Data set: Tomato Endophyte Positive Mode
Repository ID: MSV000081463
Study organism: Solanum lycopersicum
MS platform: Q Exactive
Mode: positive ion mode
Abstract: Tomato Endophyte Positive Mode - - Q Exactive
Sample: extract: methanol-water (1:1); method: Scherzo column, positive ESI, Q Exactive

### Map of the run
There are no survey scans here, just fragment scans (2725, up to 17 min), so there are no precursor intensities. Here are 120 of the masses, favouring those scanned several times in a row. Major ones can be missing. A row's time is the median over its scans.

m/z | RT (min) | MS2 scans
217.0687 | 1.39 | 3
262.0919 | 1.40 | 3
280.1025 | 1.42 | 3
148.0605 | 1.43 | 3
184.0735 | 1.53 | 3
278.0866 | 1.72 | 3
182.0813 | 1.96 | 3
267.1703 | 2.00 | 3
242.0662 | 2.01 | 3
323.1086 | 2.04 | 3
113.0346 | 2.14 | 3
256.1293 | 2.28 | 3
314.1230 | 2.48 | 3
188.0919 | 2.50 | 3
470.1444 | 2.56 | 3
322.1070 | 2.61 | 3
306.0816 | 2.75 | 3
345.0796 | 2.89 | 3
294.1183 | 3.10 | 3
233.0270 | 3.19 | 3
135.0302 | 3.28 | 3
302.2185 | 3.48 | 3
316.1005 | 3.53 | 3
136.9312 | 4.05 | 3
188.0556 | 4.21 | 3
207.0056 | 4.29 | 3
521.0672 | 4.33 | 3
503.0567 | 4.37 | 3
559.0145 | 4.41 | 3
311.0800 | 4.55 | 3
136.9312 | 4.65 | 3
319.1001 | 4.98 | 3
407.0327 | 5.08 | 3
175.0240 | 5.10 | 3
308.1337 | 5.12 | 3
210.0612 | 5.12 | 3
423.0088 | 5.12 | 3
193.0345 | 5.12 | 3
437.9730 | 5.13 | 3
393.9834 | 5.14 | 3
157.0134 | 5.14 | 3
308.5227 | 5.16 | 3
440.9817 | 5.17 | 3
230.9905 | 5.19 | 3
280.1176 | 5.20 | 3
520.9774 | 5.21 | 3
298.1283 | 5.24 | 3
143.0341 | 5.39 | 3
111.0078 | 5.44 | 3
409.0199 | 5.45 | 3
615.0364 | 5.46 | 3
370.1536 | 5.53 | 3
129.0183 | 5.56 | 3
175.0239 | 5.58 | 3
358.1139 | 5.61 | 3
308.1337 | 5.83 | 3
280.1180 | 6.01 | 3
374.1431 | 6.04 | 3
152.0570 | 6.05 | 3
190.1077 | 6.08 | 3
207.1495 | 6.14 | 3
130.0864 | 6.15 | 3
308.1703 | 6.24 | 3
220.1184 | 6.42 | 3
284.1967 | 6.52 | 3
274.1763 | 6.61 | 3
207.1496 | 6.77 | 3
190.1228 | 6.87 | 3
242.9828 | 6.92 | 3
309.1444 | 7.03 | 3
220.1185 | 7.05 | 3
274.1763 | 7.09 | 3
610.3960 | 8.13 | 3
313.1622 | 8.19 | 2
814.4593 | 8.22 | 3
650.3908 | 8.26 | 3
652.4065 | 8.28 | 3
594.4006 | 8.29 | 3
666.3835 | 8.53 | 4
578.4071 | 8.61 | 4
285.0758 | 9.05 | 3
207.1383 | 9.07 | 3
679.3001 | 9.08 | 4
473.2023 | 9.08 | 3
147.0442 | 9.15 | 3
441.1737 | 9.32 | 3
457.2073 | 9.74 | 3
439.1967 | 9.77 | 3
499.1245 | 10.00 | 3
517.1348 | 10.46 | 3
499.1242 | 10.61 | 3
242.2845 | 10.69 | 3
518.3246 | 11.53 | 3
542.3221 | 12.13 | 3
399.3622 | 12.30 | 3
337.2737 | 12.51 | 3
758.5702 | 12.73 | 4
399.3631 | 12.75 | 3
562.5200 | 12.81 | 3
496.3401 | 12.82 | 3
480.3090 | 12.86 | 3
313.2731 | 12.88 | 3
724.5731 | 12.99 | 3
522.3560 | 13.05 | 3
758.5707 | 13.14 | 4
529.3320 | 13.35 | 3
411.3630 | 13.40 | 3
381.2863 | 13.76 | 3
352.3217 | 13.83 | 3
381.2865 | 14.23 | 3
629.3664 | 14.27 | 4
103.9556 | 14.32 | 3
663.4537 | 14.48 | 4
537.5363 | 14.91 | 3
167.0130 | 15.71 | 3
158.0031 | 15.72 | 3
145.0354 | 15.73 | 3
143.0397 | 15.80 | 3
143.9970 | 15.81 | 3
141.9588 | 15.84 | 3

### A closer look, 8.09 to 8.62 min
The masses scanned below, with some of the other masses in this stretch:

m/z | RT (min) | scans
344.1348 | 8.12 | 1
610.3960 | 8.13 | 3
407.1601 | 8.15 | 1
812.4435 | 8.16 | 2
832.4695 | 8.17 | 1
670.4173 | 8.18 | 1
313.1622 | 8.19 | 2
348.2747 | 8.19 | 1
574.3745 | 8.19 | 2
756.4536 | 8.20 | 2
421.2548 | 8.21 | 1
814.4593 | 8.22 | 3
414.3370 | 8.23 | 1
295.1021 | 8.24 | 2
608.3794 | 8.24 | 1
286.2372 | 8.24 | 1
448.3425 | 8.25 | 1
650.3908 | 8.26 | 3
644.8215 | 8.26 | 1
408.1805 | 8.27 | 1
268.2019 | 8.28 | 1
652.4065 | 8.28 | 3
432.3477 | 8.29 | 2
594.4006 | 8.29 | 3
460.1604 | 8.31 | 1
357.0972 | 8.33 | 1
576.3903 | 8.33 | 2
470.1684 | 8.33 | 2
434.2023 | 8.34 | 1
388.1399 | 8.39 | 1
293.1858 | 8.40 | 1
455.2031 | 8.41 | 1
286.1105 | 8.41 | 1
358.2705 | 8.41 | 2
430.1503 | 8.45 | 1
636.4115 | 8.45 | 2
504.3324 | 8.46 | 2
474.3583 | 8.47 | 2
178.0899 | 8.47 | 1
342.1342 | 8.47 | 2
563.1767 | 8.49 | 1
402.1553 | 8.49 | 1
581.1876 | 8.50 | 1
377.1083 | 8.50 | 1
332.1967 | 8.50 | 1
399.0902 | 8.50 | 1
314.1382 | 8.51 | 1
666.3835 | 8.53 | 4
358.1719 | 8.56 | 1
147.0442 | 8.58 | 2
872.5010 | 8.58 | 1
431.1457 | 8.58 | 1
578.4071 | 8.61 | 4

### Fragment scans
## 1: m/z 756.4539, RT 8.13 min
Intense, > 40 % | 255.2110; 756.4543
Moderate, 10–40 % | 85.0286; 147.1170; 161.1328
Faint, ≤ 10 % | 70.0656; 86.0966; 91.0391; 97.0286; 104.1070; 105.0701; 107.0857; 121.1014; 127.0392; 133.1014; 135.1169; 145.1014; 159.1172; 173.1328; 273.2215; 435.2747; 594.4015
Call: Likely formula C39H65NO13 ([M+H]+, ion C39H66NO13+). Class: Steroids and steroid derivatives.
Structure candidates for C39H65NO13 [M+H]+, most likely first: CC1CNC2(OC3CC4C5CCC6CC(OC7OC(CO)C(O)C(O)C7O)CCC6(C)C5CCC4(C)C3C2C)C(OC2OC(CO)C(O)C(O)C2O)C1 (in silico): 9% | CC1CNC2(OC3CC4C5CCC6CC(OC7OC(CO)C(OC8OC(CO)C(O)C(O)C8O)C(O)C7O)CCC6(C)C5CCC4(C)C3C2C)C(O)C1 (in silico): 4% | other: 87%

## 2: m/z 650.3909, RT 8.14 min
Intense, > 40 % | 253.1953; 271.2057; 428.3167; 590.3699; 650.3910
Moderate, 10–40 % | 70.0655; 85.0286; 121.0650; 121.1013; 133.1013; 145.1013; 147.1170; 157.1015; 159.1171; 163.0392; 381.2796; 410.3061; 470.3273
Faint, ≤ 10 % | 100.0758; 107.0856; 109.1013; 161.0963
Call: Assigned ions: 590.3699 C33H52NO8+, 428.3167 C27H42NO3+, 271.2057 C19H27O+, 253.1953 C19H25+. Likely formula C35H55NO10 ([M+H]+, ion C35H56NO10+). Class: Steroids and steroid derivatives.

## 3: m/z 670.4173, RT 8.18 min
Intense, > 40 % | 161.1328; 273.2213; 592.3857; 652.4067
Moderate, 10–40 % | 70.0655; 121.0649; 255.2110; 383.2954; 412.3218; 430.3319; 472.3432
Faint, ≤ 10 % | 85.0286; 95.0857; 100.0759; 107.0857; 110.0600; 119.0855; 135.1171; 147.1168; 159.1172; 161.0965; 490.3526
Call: Assigned product ions: 652.4067 C35H58NO10+, 592.3857 C33H54NO8+, 273.2213 C19H29O+, 161.1328 C12H17+. Likely formula C35H59NO11 ([M+H]+, ion C35H60NO11+). Class: Steroids and steroid derivatives.

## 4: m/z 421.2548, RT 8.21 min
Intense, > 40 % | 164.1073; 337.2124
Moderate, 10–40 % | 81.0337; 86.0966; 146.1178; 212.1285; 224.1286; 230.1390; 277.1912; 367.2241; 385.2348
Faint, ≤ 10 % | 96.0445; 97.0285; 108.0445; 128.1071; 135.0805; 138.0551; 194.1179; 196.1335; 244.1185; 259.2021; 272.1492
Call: Best ion formula, uncertain: C19H37N2O8+.
Structure candidates for C19H36N2O8 [M+H]+, most likely first: COC(=O)C(CC(C)C)NC(=O)C(CC(C)C)NCC(=O)C(O)C(O)C(O)CO (in silico): 15% | other: 85%

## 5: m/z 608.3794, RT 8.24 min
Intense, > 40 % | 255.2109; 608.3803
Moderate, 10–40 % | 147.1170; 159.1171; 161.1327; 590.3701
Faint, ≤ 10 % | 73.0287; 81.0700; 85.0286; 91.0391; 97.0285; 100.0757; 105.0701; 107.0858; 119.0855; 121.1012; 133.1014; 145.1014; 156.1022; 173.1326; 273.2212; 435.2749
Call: The ion is C33H54NO9+. Class: Steroids and steroid derivatives.

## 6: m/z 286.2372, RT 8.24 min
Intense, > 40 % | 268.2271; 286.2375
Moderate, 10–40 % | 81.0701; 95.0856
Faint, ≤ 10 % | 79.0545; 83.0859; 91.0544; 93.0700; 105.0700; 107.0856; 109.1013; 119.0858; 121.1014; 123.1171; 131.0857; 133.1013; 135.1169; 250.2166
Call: Likely formula C16H31NO3 ([M+H]+, ion C16H32NO3+).

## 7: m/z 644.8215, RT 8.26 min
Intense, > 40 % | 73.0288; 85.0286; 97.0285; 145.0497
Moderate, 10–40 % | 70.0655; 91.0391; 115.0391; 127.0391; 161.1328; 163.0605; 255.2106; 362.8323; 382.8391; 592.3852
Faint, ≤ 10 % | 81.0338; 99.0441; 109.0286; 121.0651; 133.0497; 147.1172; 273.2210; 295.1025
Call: By mass alone: 127.0391 C6H7O3+, 115.0391 C5H7O3+, 97.0285 C5H5O2+, 85.0286 C4H5O2+, 73.0288 C3H5O2+.

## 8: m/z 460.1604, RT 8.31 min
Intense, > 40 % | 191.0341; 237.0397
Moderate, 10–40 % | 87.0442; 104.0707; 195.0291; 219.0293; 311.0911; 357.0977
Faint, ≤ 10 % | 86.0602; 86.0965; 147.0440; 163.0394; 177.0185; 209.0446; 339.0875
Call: The ion is C23H26NO9+.

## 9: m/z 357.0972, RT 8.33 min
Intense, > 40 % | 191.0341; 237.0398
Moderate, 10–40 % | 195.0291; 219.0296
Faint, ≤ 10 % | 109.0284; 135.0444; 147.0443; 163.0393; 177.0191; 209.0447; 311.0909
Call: The ion is C19H17O7+.

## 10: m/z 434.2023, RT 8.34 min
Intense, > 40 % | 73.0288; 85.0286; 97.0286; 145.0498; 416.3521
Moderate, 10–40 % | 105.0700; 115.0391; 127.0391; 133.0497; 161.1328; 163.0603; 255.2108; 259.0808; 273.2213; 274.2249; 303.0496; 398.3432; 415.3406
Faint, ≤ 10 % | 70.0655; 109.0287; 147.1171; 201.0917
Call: Peaks explained: 145.0498 C6H9O4+, 127.0391 C6H7O3+, 115.0391 C5H7O3+, 97.0286 C5H5O2+, 85.0286 C4H5O2+, 73.0288 C3H5O2+. Likely formula C19H28O10 ([M+NH4]+, ion C19H32NO10+). Class: Organooxygen compounds.
Structure candidates for C19H28O10 [M+NH4]+, most likely first: Phenylethyl primeveroside, OC1COC(OCC2OC(OCCc3ccccc3)C(O)C(O)C2O)C(O)C1O: 14% | other: 86%

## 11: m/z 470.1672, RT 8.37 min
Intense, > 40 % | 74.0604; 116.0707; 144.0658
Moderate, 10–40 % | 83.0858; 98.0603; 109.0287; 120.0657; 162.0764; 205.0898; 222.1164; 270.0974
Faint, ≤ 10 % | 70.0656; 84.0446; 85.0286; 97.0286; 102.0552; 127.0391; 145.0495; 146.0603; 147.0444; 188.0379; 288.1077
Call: Assigned ions: 144.0658 C6H10NO3+, 120.0657 C4H10NO3+, 116.0707 C5H10NO2+, 74.0604 C3H8NO+. Likely formula C21H27NO11 ([M+H]+, ion C21H28NO11+).

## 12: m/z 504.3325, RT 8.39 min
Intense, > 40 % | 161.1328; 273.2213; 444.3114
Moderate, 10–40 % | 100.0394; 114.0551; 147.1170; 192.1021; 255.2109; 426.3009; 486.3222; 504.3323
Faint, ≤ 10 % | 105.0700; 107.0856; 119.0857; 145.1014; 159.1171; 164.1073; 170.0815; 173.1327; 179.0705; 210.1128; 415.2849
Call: Peaks explained: 444.3114 C27H42NO4+, 273.2213 C19H29O+, 255.2109 C19H27+, 161.1328 C12H17+. The ion is C29H46NO6+. Class: Steroids and steroid derivatives.

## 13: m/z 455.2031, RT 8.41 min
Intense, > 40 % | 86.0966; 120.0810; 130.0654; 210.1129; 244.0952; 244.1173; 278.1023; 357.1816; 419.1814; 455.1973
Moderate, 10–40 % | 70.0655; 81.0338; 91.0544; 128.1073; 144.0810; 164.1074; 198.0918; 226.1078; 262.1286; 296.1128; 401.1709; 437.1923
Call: Likely formula C21H30N2O9 ([M+H]+, ion C21H31N2O9+). Class: Carboxylic acids and derivatives.

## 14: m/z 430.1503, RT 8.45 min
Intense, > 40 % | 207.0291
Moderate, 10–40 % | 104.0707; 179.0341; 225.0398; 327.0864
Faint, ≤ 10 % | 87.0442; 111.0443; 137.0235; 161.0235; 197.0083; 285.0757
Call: Assigned product ions: 327.0864 C18H15O6+, 225.0398 C10H9O6+, 207.0291 C10H7O5+, 179.0341 C9H7O4+, 137.0235 C7H5O3+, 104.0707 C4H10NO2+. Likely formula C22H23NO8 ([M+H]+, ion C22H24NO8+).

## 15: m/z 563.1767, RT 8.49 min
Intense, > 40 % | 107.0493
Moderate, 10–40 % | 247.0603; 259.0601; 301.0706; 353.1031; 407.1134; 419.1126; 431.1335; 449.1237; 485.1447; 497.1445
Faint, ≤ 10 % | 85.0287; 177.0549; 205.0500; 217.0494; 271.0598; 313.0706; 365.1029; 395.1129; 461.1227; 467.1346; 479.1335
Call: The ion is C27H31O13+.

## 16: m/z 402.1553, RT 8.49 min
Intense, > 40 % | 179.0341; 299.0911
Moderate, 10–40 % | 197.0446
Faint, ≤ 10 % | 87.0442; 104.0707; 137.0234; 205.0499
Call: Best ion formula, uncertain: C21H24NO7+.

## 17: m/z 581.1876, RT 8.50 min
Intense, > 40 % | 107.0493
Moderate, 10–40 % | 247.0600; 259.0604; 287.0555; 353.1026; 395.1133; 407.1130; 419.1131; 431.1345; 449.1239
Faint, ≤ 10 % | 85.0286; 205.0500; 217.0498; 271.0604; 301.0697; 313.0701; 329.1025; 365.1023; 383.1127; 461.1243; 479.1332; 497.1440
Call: Fragments: 431.1345 C22H23O9+, 107.0493 C7H7O+. Likely formula C27H32O14 ([M+H]+, ion C27H33O14+).
Structure candidates for C27H34O15 [M+H-H2O]+, most likely first: Phloretin + C-Hex, C-Hex, O=C(CCc1ccc(O)cc1)c1c(O)c(C2OC(CO)C(O)C(O)C2O)c(O)c(C2OC(CO)C(O)C(O)C2O)c1O: 10% | other: 90%

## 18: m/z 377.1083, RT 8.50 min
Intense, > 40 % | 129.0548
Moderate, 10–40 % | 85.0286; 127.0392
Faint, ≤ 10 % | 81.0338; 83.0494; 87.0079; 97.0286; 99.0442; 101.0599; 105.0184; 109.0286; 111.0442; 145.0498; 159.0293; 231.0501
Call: The ion is C15H21O11+.

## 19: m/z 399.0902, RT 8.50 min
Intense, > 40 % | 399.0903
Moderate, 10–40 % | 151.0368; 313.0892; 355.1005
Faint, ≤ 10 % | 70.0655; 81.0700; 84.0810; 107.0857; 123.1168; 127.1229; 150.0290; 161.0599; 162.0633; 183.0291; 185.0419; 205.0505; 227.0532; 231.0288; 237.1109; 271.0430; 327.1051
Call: Precursor loses CO2 to 355.1005, C3H2O3 to 313.0892. By mass alone: 84.0810 C5H10N+.

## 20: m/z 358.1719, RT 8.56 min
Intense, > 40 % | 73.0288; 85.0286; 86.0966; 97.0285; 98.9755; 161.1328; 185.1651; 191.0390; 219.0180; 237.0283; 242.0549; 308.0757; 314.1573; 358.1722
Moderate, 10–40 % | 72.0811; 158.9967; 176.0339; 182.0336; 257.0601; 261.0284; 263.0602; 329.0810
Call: By mass alone: 97.0285 C5H5O2+, 86.0966 C5H12N+, 85.0286 C4H5O2+, 73.0288 C3H5O2+, 72.0811 C4H10N+. Often a marker: 86.0966 (leucine or isoleucine immonium); isomers are possible.

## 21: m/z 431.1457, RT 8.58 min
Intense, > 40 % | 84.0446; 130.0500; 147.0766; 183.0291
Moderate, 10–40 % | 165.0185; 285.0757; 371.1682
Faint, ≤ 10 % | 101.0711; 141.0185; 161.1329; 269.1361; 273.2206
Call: Likely formula C21H22N2O8 ([M+H]+, ion C21H23N2O8+).

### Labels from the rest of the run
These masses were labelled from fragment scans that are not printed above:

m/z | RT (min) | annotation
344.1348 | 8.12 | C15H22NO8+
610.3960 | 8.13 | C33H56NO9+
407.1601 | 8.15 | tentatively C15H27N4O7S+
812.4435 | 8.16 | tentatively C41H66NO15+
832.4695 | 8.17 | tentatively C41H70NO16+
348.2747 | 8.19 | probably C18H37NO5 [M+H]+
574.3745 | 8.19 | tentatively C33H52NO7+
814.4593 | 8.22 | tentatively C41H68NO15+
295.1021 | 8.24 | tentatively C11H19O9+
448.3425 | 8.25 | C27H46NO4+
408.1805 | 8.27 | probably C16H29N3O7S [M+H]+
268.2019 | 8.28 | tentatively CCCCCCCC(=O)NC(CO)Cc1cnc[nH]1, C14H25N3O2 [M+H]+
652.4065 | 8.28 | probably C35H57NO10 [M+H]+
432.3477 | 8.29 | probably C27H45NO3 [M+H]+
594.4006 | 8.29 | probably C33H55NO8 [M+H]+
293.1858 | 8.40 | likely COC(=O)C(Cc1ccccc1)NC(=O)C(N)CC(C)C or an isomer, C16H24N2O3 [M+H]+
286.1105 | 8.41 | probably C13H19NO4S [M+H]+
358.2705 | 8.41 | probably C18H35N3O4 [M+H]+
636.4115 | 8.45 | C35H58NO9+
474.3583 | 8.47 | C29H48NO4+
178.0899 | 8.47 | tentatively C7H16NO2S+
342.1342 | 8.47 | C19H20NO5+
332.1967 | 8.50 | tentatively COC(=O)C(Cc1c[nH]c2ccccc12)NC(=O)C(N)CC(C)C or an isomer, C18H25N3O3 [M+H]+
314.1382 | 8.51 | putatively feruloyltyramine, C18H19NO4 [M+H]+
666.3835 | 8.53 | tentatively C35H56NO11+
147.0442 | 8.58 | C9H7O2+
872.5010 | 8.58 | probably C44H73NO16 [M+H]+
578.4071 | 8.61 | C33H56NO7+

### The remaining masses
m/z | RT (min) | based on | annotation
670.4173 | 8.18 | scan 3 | probably C35H59NO11 [M+H]+
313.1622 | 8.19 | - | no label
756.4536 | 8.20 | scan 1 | probably C39H65NO13 [M+H]+
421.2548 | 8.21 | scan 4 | tentatively C19H37N2O8+
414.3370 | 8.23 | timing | probably [M+H-H2O]+ of the molecule that gives 432.3477 (C27H45NO3)
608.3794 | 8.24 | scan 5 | C33H54NO9+
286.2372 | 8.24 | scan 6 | probably C16H31NO3 [M+H]+
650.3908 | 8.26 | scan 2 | probably C35H55NO10 [M+H]+
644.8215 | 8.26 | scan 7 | no label
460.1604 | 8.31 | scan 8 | C23H26NO9+
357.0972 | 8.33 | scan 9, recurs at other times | C19H17O7+ (perhaps background, or a peak's tail)
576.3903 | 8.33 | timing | probably [M+H-H2O]+ of the molecule that gives 594.4006 (C33H55NO8)
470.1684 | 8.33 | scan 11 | probably C21H27NO11 [M+H]+
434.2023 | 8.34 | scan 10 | probably C19H28O10 [M+NH4]+
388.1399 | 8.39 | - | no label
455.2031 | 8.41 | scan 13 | probably C21H30N2O9 [M+H]+
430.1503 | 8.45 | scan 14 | probably C22H23NO8 [M+H]+
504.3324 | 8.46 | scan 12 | C29H46NO6+
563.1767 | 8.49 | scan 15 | C27H31O13+
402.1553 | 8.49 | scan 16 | tentatively C21H24NO7+
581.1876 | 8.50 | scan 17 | probably C27H32O14 [M+H]+
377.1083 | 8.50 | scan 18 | C15H21O11+
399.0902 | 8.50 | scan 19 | no label
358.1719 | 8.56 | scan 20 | no label
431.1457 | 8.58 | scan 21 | probably C21H22N2O8 [M+H]+

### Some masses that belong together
- At 8.29 min, 2 masses probably come from one molecule, C27H45NO3: 432.3477 [M+H]+ and 414.3370 [M+H-H2O]+.
- At 8.29 min, 2 masses probably come from one molecule, C33H55NO8: 594.4006 [M+H]+ and 576.3903 [M+H-H2O]+.